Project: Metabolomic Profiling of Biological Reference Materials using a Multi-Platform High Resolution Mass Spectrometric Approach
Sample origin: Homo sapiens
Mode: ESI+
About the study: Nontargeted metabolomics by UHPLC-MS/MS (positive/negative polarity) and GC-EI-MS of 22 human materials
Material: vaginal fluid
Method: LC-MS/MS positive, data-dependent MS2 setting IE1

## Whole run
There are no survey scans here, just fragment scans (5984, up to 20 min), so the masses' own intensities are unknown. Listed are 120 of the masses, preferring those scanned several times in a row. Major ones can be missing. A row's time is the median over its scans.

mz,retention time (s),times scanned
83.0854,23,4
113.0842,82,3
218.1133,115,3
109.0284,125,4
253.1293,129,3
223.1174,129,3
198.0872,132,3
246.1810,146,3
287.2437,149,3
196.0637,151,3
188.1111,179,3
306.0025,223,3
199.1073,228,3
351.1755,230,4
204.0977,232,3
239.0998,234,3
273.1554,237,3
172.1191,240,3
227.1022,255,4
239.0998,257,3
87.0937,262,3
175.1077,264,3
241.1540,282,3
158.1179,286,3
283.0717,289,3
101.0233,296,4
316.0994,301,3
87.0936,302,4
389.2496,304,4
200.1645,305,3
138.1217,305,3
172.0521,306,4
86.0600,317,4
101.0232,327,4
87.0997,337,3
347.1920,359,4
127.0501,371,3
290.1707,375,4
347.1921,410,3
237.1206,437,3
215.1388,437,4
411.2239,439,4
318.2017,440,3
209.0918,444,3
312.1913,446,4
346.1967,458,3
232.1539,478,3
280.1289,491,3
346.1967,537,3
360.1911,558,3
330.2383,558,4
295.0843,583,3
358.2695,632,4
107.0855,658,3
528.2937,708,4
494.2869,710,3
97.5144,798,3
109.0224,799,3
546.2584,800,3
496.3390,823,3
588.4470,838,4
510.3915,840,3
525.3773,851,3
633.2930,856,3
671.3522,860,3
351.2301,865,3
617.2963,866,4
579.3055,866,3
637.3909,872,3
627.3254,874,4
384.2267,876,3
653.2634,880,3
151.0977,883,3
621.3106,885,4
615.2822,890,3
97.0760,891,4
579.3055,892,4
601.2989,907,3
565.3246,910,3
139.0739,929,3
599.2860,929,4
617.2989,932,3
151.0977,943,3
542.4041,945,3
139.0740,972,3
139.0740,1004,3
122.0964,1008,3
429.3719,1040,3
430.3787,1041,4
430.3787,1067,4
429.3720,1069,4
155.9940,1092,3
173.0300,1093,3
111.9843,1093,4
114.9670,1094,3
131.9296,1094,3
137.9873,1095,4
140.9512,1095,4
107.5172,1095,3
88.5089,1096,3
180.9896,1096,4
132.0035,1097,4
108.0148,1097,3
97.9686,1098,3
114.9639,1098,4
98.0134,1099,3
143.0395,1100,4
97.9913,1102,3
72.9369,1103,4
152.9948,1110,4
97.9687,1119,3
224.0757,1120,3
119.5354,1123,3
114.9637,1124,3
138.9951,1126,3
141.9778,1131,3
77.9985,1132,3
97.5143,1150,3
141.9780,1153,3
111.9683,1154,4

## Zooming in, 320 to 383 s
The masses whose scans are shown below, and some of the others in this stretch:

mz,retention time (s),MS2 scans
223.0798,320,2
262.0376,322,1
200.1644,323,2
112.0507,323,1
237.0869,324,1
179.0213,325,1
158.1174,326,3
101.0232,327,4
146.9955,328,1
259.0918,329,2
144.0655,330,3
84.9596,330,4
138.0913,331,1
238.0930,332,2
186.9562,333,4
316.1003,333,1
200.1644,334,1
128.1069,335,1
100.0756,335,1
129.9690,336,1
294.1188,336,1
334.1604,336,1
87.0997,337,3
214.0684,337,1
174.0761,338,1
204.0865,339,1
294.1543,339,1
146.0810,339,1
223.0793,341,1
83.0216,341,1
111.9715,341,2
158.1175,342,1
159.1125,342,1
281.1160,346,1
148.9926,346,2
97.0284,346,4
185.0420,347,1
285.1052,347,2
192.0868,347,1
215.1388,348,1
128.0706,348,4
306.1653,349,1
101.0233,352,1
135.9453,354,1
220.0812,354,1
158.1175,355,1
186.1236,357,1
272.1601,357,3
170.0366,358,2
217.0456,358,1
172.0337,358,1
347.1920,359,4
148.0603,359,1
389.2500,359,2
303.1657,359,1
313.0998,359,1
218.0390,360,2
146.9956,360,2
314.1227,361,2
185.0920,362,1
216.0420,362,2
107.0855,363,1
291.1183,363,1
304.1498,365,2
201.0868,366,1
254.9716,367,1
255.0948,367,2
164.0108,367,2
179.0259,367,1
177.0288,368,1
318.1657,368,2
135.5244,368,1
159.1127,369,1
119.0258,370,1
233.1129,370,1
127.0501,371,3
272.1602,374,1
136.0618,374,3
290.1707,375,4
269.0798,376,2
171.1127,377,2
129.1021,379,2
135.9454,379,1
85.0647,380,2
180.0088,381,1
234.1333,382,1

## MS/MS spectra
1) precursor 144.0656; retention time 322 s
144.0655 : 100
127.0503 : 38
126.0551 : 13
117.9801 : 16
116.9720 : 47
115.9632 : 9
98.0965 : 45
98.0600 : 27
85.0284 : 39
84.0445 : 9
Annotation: Composition C6H10NO3+; not identified further.

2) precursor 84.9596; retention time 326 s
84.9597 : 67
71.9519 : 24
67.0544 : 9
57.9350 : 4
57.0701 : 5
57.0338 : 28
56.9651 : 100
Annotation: Reads as inorganic or metal-containing ion. (p = 0.80)

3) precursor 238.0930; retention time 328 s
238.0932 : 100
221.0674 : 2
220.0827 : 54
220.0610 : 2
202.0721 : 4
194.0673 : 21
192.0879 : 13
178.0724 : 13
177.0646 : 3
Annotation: Neutral formula C9H11N5O3 ([M+H]+); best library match Biopterin, SMILES CC(O)C(O)c1cnc2[nH]c(N)nc(=O)c2n1.
Assigned peaks: m/z 238.0932 C9H12N5O3+ (precursor); m/z 221.0674 C9H9N4O3+ (NH3 lost); m/z 220.0827 C9H10N5O2+ (H2O lost); m/z 202.0721 C9H8N5O+ (2 H2O lost); m/z 194.0673 C7H8N5O2+ (C2H4O lost); m/z 192.0879 C8H10N5O+ (CH2O2 lost); m/z 178.0724 C7H8N5O+ (C2H4O2 lost)

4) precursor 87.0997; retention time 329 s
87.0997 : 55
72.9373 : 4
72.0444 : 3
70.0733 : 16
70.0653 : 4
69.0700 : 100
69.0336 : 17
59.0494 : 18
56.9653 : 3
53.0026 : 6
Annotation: Tentative composition C5H12N+. The selected precursor is its M+1 isotope peak. (p = 0.75)

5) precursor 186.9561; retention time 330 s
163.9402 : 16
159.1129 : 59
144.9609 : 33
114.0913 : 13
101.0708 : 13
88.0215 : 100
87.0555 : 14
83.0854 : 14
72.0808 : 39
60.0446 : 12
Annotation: Reads as inorganic or metal-containing ion. This scan alone may not settle the call. (p = 0.78)

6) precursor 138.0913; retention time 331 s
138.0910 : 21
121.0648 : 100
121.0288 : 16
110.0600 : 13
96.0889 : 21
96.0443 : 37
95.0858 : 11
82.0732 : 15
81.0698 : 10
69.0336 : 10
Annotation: Likely formula C8H11NO ([M+H]+, ion C8H12NO+). (p = 0.93).
Assigned peaks: m/z 138.0910 C8H12NO+ (precursor); m/z 121.0648 C8H9O+ (NH3 lost); m/z 110.0600 C6H8NO+ (C2H4 lost); m/z 96.0443 C5H6NO+ (C3H6 lost); m/z 95.0858 C7H11+ (HNCO lost); m/z 81.0698 C6H9+ (C2H3NO lost); m/z 69.0336 C4H5O+ (C4H7N lost)
Candidates for C8H11NO [M+H]+, with the chance of each: Tyramine, NCCc1ccc(O)cc1 (37%); m-Tyramine, NCCc1cccc(O)c1 (4%); not listed (59%)

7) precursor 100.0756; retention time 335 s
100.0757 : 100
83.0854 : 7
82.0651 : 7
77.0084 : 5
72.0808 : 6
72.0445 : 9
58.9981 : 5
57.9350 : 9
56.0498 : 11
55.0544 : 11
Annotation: Composition C5H10NO+; not identified further. (p = 1.00).
Assigned peaks: m/z 100.0757 C5H10NO+ (precursor); m/z 82.0651 C5H8N+ (H2O lost); m/z 72.0808 C4H10N+ (CO lost); m/z 72.0445 C3H6NO+ (C2H4 lost); m/z 56.0498 C3H6N+ (C2H4O lost); m/z 55.0544 C4H7+ (CH3NO lost)

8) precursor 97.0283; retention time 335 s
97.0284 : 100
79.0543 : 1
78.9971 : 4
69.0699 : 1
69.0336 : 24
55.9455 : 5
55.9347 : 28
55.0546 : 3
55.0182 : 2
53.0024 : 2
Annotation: Tentative composition C5H5O2+.

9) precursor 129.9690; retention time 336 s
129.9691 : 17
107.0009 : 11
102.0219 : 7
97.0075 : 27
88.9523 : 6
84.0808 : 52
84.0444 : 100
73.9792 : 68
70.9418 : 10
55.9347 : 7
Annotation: No confident match or formula.

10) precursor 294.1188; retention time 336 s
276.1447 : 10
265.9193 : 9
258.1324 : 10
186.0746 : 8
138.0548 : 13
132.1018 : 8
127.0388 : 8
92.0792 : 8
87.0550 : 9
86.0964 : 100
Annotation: Tentative composition C11H20NO8+. The call may need more than this one scan. (p = 0.54).
Assigned peaks: m/z 138.0548 C7H8NO2+; m/z 132.1018 C6H14NO2+; m/z 127.0388 C6H7O3+; m/z 86.0964 C5H12N+
Candidates for C11H19NO8 [M+H]+, with the chance of each: N-Acetylmuramic Acid, CC(=O)NC1C(O)OC(CO)C(O)C1OC(C)C(=O)O (24%); not listed (76%)

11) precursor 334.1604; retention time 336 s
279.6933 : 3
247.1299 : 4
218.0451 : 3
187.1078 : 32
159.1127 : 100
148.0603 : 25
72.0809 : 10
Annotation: Likely formula C13H23N3O7 ([M+H]+, ion C13H24N3O7+). (p = 0.96). Likely class: Polypeptides.
Assigned peaks: m/z 187.1078 C8H15N2O3+; m/z 159.1127 C7H15N2O2+; m/z 148.0603 C5H10NO4+; m/z 72.0809 C4H10N+
Candidates for C13H23N3O7 [M+H]+, with the chance of each: Ser-Val-Glu, CC(C)C(NC(=O)C(N)CO)C(=O)NC(CCC(=O)O)C(=O)O (54%); Val-Ser-Glu, CC(C)C(N)C(=O)NC(CO)C(=O)NC(CCC(=O)O)C(=O)O (3%); not listed (43%)

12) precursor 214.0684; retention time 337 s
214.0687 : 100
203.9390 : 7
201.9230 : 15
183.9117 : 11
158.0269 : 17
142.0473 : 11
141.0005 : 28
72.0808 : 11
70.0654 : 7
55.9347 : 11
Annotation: Composition C7H13NNaO5+; not identified further. This ion alone may not settle the call.

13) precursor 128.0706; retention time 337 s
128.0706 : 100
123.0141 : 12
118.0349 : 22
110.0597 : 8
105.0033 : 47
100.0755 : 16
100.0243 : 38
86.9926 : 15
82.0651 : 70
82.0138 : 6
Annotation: Tentative composition C6H10NO2+.

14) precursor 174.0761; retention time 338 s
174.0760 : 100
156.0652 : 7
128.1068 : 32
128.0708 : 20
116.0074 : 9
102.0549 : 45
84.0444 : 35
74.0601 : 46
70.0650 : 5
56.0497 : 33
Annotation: Composition C7H12NO4+; not identified further. (p = 0.99). Likely class: Carboxylic acids and derivatives.
Assigned peaks: m/z 174.0760 C7H12NO4+ (precursor); m/z 156.0652 C7H10NO3+ (H2O lost); m/z 128.0708 C6H10NO2+ (CH2O2 lost); m/z 102.0549 C4H8NO2+ (C3H4O2 lost); m/z 84.0444 C4H6NO+ (C3H6O3 lost); m/z 74.0601 C3H8NO+; m/z 70.0650 C4H8N+; m/z 56.0497 C3H6N+
Candidates for C7H13NO5 [M+H-H2O]+, with the chance of each: N-lactoylthreonine, CC(O)C(=O)NC(C(=O)O)C(C)O (5%); 2-amino-3-(2-hydroxypropanoyloxy)butanoic acid, CC(O)C(=O)OC(C)C(N)C(=O)O (4%); 2-[(2S,3R)-2-amino-3-hydroxybutanoyl]oxypropanoic acid, CC(OC(=O)C(N)C(C)O)C(=O)O (3%); not listed (88%)

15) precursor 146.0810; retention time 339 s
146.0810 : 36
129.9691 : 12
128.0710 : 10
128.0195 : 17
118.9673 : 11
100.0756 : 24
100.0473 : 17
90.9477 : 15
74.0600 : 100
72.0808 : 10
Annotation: Composition C6H12NO3+; not identified further. (p = 0.98).
Assigned peaks: m/z 146.0810 C6H12NO3+ (precursor); m/z 128.0710 C6H10NO2+ (H2O lost); m/z 100.0756 C5H10NO+ (CH2O2 lost); m/z 74.0600 C3H8NO+ (C3H4O2 lost); m/z 72.0808 C4H10N+ (C2H2O3 lost)

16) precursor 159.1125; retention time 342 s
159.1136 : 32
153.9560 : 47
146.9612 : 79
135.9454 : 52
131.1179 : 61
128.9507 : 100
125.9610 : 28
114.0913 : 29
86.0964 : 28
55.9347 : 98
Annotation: Composition C7H15N2O2+; not identified further. This scan alone may not settle the call. Some main peaks are unassigned, so the spectrum may be mixed.

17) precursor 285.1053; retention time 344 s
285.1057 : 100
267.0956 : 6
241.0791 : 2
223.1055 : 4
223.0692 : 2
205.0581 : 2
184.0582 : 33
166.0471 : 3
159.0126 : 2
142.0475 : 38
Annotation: Likely formula C10H18N2O6 ([M+Na]+, ion C10H18N2NaO6+). (p = 0.99).
Assigned peaks: m/z 285.1057 C10H18N2NaO6+ (precursor); m/z 267.0956 C10H16N2NaO5+ (H2O lost); m/z 241.0791 C8H14N2NaO5+ (C2H4O lost); m/z 223.1055 C9H16N2NaO3+ (CH2O3 lost); m/z 223.0692 C8H12N2NaO4+ (C2H6O2 lost); m/z 184.0582 C6H11NNaO4+; m/z 166.0471 C6H9NNaO3+; m/z 142.0475 C4H9NNaO3+

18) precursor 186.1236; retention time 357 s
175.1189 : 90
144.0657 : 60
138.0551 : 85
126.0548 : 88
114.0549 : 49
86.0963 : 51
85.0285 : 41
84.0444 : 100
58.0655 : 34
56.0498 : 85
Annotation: Tentative composition C8H16N3O2+. This ion alone may not settle the call. (p = 0.70).
Assigned peaks: m/z 126.0548 C6H8NO2+ (C2H8N2 lost); m/z 114.0549 C5H8NO2+ (C3H8N2 lost); m/z 86.0963 C5H12N+; m/z 85.0285 C4H5O2+; m/z 84.0444 C4H6NO+; m/z 58.0655 C3H8N+; m/z 56.0498 C3H6N+

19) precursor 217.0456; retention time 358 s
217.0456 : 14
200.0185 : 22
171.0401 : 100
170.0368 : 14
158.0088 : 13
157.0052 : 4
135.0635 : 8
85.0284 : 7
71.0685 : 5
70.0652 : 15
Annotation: Composition C9H11ClNO3+; not identified further. The selected precursor is its M+1 isotope peak.

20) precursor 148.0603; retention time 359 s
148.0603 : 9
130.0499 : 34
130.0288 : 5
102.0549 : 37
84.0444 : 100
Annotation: [M+H]+, C5H9NO4, O=C(O)CCC(N)C(=O)O, glutamic acid [level 2] No standard was run, so an isomer is possible. Belongs to Organic acids and derivatives / Carboxylic acids and derivatives.
Assigned peaks: m/z 148.0603 C5H10NO4+ (precursor); m/z 130.0499 C5H8NO3+ (H2O lost); m/z 102.0549 C4H8NO2+ (CH2O2 lost); m/z 84.0444 C4H6NO+ (CH2O2 + H2O lost)

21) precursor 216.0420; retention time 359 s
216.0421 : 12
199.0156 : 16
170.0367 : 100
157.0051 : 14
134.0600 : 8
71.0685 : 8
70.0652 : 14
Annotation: Likely formula C9H10ClNO3 ([M+H]+, ion C9H11ClNO3+). (p = 0.97). Likely class: Carboxylic acids and derivatives.
Assigned peaks: m/z 216.0421 C9H11ClNO3+ (precursor); m/z 199.0156 C9H8ClO3+ (NH3 lost); m/z 170.0367 C8H9ClNO+ (CH2O2 lost); m/z 157.0051 C7H6ClO2+ (C2H5NO lost); m/z 134.0600 C8H8NO+ (CH3ClO2 lost); m/z 70.0652 C4H8N+

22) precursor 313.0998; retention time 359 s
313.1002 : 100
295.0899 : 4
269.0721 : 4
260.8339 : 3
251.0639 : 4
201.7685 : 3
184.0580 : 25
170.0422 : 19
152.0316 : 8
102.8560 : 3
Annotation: Likely formula C11H18N2O7 ([M+Na]+, ion C11H18N2NaO7+). (p = 0.95).
Assigned peaks: m/z 313.1002 C11H18N2NaO7+ (precursor); m/z 295.0899 C11H16N2NaO6+ (H2O lost); m/z 251.0639 C9H12N2NaO5+ (C2H6O2 lost); m/z 184.0580 C6H11NNaO4+; m/z 170.0422 C5H9NNaO4+; m/z 152.0316 C5H7NNaO3+

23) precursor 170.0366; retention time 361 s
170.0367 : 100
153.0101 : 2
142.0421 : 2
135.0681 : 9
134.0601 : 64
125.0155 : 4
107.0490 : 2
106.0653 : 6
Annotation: Composition C8H9ClNO+; not identified further. Possibly formed in the source. (p = 1.00).
Assigned peaks: m/z 170.0367 C8H9ClNO+ (precursor); m/z 135.0681 C8H9NO+•; m/z 134.0601 C8H8NO+ (HCl lost); m/z 125.0155 C7H6Cl+ (CH3NO lost); m/z 106.0653 C7H8N+ (CHClO lost)

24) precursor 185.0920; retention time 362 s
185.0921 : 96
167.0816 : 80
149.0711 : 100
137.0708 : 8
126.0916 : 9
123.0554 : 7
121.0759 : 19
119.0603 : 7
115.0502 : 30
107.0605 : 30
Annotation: Likely formula C8H12N2O3 ([M+H]+, ion C8H13N2O3+). (p = 0.95).
Assigned peaks: m/z 185.0921 C8H13N2O3+ (precursor); m/z 167.0816 C8H11N2O2+ (H2O lost); m/z 149.0711 C8H9N2O+ (2 H2O lost); m/z 137.0708 C7H9N2O+ (CH4O2 lost); m/z 126.0916 C7H12NO+ (CHNO2 lost); m/z 123.0554 C6H7N2O+ (C2H6O2 lost); m/z 121.0759 C7H9N2+ (CH2O2 + H2O lost); m/z 119.0603 C7H7N2+; m/z 115.0502 C4H7N2O2+ (C4H6O lost); m/z 107.0605 C6H7N2+ (C2H6O3 lost)
Candidates for C8H12N2O3 [M+H]+, with the chance of each: 4-pyrazin-2-ylbutane-1,2,3-triol, OCC(O)C(O)Cc1cnccn1 (18%); 3-[3-(hydroxymethyl)pyrazin-2-yl]propane-1,2-diol, OCc1nccnc1CC(O)CO (18%); not listed (64%)

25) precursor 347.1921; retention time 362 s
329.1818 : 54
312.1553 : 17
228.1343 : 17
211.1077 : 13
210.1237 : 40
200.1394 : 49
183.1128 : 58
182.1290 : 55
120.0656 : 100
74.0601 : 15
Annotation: Likely formula C14H26N4O6 ([M+H]+, ion C14H27N4O6+). (p = 1.00). Likely class: Carboxylic acids and derivatives.
Assigned peaks: m/z 329.1818 C14H25N4O5+ (H2O lost); m/z 312.1553 C14H22N3O5+ (H2O + NH3 lost); m/z 228.1343 C10H18N3O3+; m/z 211.1077 C10H15N2O3+; m/z 210.1237 C10H16N3O2+; m/z 200.1394 C9H18N3O2+; m/z 183.1128 C9H15N2O2+; m/z 182.1290 C9H16N3O+; m/z 120.0656 C4H10NO3+; m/z 74.0601 C3H8NO+
Candidates for C14H26N4O6 [M+H]+, with the chance of each: Gln-Val-Thr, CC(C)C(NC(=O)C(N)CCC(N)=O)C(=O)NC(C(=O)O)C(C)O (44%); not listed (56%)

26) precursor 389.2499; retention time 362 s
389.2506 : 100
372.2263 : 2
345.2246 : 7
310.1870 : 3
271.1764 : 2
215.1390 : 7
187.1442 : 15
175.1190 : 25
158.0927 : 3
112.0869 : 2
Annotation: Likely formula C16H32N6O5 ([M+H]+, ion C16H33N6O5+). (p = 0.98). Likely class: Polypeptides.
Assigned peaks: m/z 389.2506 C16H33N6O5+ (precursor); m/z 345.2246 C14H29N6O4+ (C2H4O lost); m/z 310.1870 C14H24N5O3+; m/z 271.1764 C12H23N4O3+; m/z 215.1390 C10H19N2O3+; m/z 187.1442 C9H19N2O2+; m/z 175.1190 C6H15N4O2+; m/z 158.0927 C6H12N3O2+; m/z 112.0869 C5H10N3+

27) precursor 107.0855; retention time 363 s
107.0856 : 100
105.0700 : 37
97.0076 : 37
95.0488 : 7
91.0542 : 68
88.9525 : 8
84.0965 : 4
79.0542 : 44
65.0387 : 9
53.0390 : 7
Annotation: Composition C8H11+; not identified further. (p = 1.00).
Assigned peaks: m/z 107.0856 C8H11+ (precursor); m/z 91.0542 C7H7+ (CH4 lost); m/z 79.0542 C6H7+ (C2H4 lost); m/z 65.0387 C5H5+ (C3H6 lost); m/z 53.0390 C4H5+ (C4H6 lost)
Candidates for C8H12O [M+H-H2O]+, with the chance of each: 2,5-dimethylcyclohexa-2,4-dien-1-ol, CC1=CC=C(C)C(O)C1 (7%); 1,5-dimethylcyclohexa-2,4-dien-1-ol, CC1=CC=CC(C)(O)C1 (6%); 1,4-dimethylcyclohexa-2,4-dien-1-ol, CC1=CCC(C)(O)C=C1 (5%); not listed (82%)

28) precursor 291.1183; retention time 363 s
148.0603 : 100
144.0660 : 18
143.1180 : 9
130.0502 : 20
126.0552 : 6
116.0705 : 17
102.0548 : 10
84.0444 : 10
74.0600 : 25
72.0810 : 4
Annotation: Comes out with scan 22, and together they fit one molecule, C11H18N2O7, as [M+Na]+ there and [M+H]+ here. Tentatively CC(O)C(=O)NC(C)C(=O)NC(CCC(=O)O)C(=O)O or a related isomer (C11H18N2O7, [M+H]+). (p = 0.66). Likely class: Carboxylic acids and derivatives.
Assigned peaks: m/z 148.0603 C5H10NO4+; m/z 144.0660 C6H10NO3+; m/z 143.1180 C7H15N2O+; m/z 130.0502 C5H8NO3+; m/z 126.0552 C6H8NO2+; m/z 116.0705 C5H10NO2+; m/z 102.0548 C4H8NO2+; m/z 84.0444 C4H6NO+; m/z 74.0600 C3H8NO+

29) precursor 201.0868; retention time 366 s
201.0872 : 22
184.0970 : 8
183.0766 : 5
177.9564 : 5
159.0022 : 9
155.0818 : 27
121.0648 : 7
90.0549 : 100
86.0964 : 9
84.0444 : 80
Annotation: Composition C8H13N2O4+; not identified further. (p = 1.00). Likely class: Carboxylic acids and derivatives.
Assigned peaks: m/z 201.0872 C8H13N2O4+ (precursor); m/z 183.0766 C8H11N2O3+ (H2O lost); m/z 155.0818 C7H11N2O2+ (CH2O2 lost); m/z 90.0549 C3H8NO2+; m/z 86.0964 C5H12N+; m/z 84.0444 C4H6NO+

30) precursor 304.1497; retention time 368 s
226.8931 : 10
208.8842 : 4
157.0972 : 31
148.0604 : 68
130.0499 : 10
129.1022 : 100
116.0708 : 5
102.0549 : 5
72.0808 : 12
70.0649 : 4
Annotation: Likely formula C12H21N3O6 ([M+H]+, ion C12H22N3O6+). (p = 0.99).
Assigned peaks: m/z 157.0972 C7H13N2O2+; m/z 148.0604 C5H10NO4+; m/z 130.0499 C5H8NO3+; m/z 129.1022 C6H13N2O+; m/z 116.0708 C5H10NO2+; m/z 102.0549 C4H8NO2+; m/z 72.0808 C4H10N+; m/z 70.0649 C4H8N+
Candidates for C12H21N3O6 [M+H]+, with the chance of each: Gly-Val-Glu, CC(C)C(NC(=O)CN)C(=O)NC(CCC(=O)O)C(=O)O (49%); Val-Gly-Glu, CC(C)C(N)C(=O)NCC(=O)NC(CCC(=O)O)C(=O)O (5%); not listed (46%)

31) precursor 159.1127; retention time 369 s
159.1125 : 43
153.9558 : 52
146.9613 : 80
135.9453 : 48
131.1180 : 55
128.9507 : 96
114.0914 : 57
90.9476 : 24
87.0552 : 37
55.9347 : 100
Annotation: Composition C7H15N2O2+; not identified further. This ion alone may not settle the call. Some main peaks are unassigned, so the spectrum may be mixed.

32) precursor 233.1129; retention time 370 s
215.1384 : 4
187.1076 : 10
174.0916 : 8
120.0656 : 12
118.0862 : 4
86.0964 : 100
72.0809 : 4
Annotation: Likely formula C9H16N2O5 ([M+H]+, ion C9H17N2O5+). (p = 1.00). Likely class: Carboxylic acids and derivatives.
Assigned peaks: m/z 187.1076 C8H15N2O3+ (CH2O2 lost); m/z 120.0656 C4H10NO3+; m/z 86.0964 C5H12N+; m/z 72.0809 C4H10N+
Candidates for C9H16N2O5 [M+H]+, with the chance of each: gamma-Glutamyl-2-aminobutyric acid, CCC(NC(=O)CCC(N)C(=O)O)C(=O)O (13%); Aspartyl-Valine, CC(C)C(NC(=O)C(N)CC(=O)O)C(=O)O (6%); 2-[[(2S)-2-acetamidopropanoyl]amino]-3-hydroxybutanoic acid, CC(=O)NC(C)C(=O)NC(C(=O)O)C(C)O (in silico) (4%); not listed (77%)

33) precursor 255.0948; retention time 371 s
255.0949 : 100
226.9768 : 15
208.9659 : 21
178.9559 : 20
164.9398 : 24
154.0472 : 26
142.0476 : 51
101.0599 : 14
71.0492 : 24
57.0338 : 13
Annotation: Appears at about the same time as scan 32, and together they fit one molecule, C9H16N2O5, as [M+H]+ there and [M+Na]+ here. That would make the ion C9H16N2NaO5+.
Assigned peaks: m/z 255.0949 C9H16N2NaO5+ (precursor); m/z 154.0472 C5H9NNaO3+; m/z 142.0476 C4H9NNaO3+; m/z 101.0599 C5H9O2+; m/z 71.0492 C4H7O+; m/z 57.0338 C3H5O+

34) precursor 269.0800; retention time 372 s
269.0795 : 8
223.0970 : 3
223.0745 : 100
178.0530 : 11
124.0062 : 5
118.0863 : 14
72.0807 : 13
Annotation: Likely formula C8H16N2O6S ([M+H]+, ion C8H17N2O6S+). (p = 0.99). Likely class: Carboxylic acids and derivatives.
Assigned peaks: m/z 269.0795 C8H17N2O6S+ (precursor); m/z 223.0745 C7H15N2O4S+ (CH2O2 lost); m/z 178.0530 C6H12NO3S+ (C2H5NO3 lost); m/z 124.0062 C2H6NO3S+; m/z 118.0863 C5H12NO2+; m/z 72.0807 C4H10N+
Candidates for C8H16N2O6S [M+H]+, with the chance of each: CC(C)C(NC(=O)C(N)CS(=O)(=O)O)C(=O)O (in silico) (19%); not listed (81%)

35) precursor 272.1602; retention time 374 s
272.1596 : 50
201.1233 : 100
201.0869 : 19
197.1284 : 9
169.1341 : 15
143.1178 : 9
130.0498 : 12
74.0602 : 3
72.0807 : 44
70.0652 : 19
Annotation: Tentative composition C12H22N3O4+. (p = 0.58).
Assigned peaks: m/z 272.1596 C12H22N3O4+ (precursor); m/z 201.1233 C9H17N2O3+ (C3H5NO lost); m/z 201.0869 C8H13N2O4+ (C4H9N lost); m/z 197.1284 C10H17N2O2+ (C2H5NO2 lost); m/z 169.1341 C9H17N2O+; m/z 143.1178 C7H15N2O+; m/z 130.0498 C5H8NO3+; m/z 72.0807 C4H10N+; m/z 70.0652 C4H8N+

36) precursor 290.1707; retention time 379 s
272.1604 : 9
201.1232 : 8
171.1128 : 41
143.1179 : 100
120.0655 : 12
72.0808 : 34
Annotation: Tentatively Val-Ala-Thr, CC(NC(=O)C(N)C(C)C)C(=O)NC(C(=O)O)C(C)O or a related isomer (C12H23N3O5, [M+H]+). (p = 0.56).
Assigned peaks: m/z 272.1604 C12H22N3O4+ (H2O lost); m/z 201.1232 C9H17N2O3+ (C3H7NO2 lost); m/z 171.1128 C8H15N2O2+; m/z 143.1179 C7H15N2O+; m/z 120.0655 C4H10NO3+; m/z 72.0808 C4H10N+

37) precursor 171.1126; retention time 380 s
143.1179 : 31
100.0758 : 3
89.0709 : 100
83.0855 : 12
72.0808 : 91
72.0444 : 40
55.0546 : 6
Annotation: Composition C8H15N2O2+; not identified further. (p = 1.00). Likely class: Carboxylic acids and derivatives.
Assigned peaks: m/z 143.1179 C7H15N2O+ (CO lost); m/z 89.0709 C3H9N2O+ (C5H6O lost); m/z 83.0855 C6H11+ (C2H4N2O2 lost); m/z 72.0808 C4H10N+ (C4H5NO2 lost); m/z 72.0444 C3H6NO+ (C5H9NO lost); m/z 55.0546 C4H7+

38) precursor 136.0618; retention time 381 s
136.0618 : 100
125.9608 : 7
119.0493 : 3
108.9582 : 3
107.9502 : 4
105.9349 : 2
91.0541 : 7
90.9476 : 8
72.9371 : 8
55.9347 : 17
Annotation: Reads as inorganic or metal-containing ion. (p = 0.80)

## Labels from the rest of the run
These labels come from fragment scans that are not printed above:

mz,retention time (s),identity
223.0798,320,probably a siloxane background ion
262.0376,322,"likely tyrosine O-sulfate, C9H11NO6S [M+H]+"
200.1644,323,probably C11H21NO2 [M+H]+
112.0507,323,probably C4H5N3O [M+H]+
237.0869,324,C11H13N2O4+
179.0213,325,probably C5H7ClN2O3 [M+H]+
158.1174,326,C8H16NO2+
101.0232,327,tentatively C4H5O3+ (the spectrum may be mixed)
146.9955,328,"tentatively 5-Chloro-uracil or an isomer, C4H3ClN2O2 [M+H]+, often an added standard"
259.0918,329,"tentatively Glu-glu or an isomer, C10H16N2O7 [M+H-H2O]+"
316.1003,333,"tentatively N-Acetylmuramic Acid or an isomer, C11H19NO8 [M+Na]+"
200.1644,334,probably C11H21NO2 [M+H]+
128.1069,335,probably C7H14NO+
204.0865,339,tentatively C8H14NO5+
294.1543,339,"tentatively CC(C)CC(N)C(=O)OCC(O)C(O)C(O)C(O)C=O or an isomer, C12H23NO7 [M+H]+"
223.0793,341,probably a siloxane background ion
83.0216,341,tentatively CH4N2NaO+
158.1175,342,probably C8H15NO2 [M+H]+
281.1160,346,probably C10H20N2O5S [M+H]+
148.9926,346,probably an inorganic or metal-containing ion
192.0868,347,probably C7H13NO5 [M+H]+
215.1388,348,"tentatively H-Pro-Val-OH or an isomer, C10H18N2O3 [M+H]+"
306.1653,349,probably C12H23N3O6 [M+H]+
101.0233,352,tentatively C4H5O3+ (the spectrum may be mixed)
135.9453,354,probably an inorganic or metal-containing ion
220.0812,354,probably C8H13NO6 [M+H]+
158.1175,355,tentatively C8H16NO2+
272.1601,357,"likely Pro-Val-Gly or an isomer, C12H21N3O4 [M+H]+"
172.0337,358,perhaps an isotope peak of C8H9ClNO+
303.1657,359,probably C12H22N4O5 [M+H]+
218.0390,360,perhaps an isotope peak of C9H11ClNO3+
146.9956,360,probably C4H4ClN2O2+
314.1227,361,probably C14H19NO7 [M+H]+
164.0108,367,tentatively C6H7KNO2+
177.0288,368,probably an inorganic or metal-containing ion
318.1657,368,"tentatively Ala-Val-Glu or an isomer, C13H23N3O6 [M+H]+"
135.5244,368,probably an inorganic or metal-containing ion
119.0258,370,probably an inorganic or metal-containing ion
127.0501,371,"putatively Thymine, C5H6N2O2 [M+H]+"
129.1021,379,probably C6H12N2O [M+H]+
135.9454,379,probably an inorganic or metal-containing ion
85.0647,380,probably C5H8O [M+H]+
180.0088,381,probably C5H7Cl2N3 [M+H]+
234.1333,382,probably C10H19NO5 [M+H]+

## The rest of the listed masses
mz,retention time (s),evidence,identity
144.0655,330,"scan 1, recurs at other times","probably C6H10NO3+ (perhaps background, or a peak's tail)"
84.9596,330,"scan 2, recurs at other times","probably an inorganic or metal-containing ion (perhaps background, or a peak's tail)"
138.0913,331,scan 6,probably C8H11NO [M+H]+
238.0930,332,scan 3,"putatively Biopterin, C9H11N5O3 [M+H]+"
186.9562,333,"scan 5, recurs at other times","probably an inorganic or metal-containing ion (perhaps background, or a peak's tail)"
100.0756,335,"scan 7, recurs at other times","C5H10NO+ (perhaps background, or a peak's tail)"
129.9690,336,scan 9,unknown
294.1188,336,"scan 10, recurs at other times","tentatively C11H20NO8+ (perhaps background, or a peak's tail)"
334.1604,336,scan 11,probably C13H23N3O7 [M+H]+
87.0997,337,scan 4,perhaps an isotope peak of C5H12N+
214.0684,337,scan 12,probably C7H13NNaO5+
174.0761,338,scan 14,C7H12NO4+
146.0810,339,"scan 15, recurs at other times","C6H12NO3+ (perhaps background, or a peak's tail)"
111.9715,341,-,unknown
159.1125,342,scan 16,probably C7H15N2O2+ (the spectrum may be mixed)
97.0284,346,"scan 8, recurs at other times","tentatively C5H5O2+ (perhaps background, or a peak's tail)"
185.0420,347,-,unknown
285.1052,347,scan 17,probably C10H18N2O6 [M+Na]+
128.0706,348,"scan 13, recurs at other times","tentatively C6H10NO2+ (perhaps background, or a peak's tail)"
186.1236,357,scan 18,tentatively C8H16N3O2+
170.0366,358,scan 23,C8H9ClNO+
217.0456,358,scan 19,perhaps an isotope peak of C9H11ClNO3+
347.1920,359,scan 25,probably C14H26N4O6 [M+H]+
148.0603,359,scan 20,"putatively glutamic acid, C5H9NO4 [M+H]+"
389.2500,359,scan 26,probably C16H32N6O5 [M+H]+
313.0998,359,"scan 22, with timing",probably [M+Na]+ of the molecule that gives 291.1183 (tentatively CC(O)C(=O)NC(C)C(=O)NC(CCC(=O)O)C(=O)O or an isomer)
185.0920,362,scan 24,probably C8H12N2O3 [M+H]+
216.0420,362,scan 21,probably C9H10ClNO3 [M+H]+
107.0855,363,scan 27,C8H11+
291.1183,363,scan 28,"tentatively CC(O)C(=O)NC(C)C(=O)NC(CCC(=O)O)C(=O)O or an isomer, C11H18N2O7 [M+H]+"
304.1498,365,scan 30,probably C12H21N3O6 [M+H]+
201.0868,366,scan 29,C8H13N2O4+
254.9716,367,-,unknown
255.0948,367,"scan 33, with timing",probably [M+Na]+ of the molecule that gives 233.1129 (C9H16N2O5)
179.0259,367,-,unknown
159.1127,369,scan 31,probably C7H15N2O2+ (the spectrum may be mixed)
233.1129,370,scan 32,probably C9H16N2O5 [M+H]+
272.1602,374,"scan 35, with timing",probably [M+H-H2O]+ of the molecule that gives 290.1707 (tentatively Val-Ala-Thr or an isomer)
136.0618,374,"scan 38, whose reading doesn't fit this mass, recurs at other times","unknown (perhaps background, or a peak's tail)"
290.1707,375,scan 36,"tentatively Val-Ala-Thr or an isomer, C12H23N3O5 [M+H]+"
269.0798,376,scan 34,probably C8H16N2O6S [M+H]+
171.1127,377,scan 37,C8H15N2O2+

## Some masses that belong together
- At 363 s, 2 masses probably come from one molecule, tentatively CC(O)C(=O)NC(C)C(=O)NC(CCC(=O)O)C(=O)O or an isomer (C11H18N2O7): 291.1183 [M+H]+ and 313.0998 [M+Na]+.
- At 370 s, 2 masses probably come from one molecule, C9H16N2O5: 233.1129 [M+H]+ and 255.0948 [M+Na]+.
- At 375 s, 2 masses probably come from one molecule, tentatively Val-Ala-Thr or an isomer (C12H23N3O5): 290.1707 [M+H]+ and 272.1602 [M+H-H2O]+.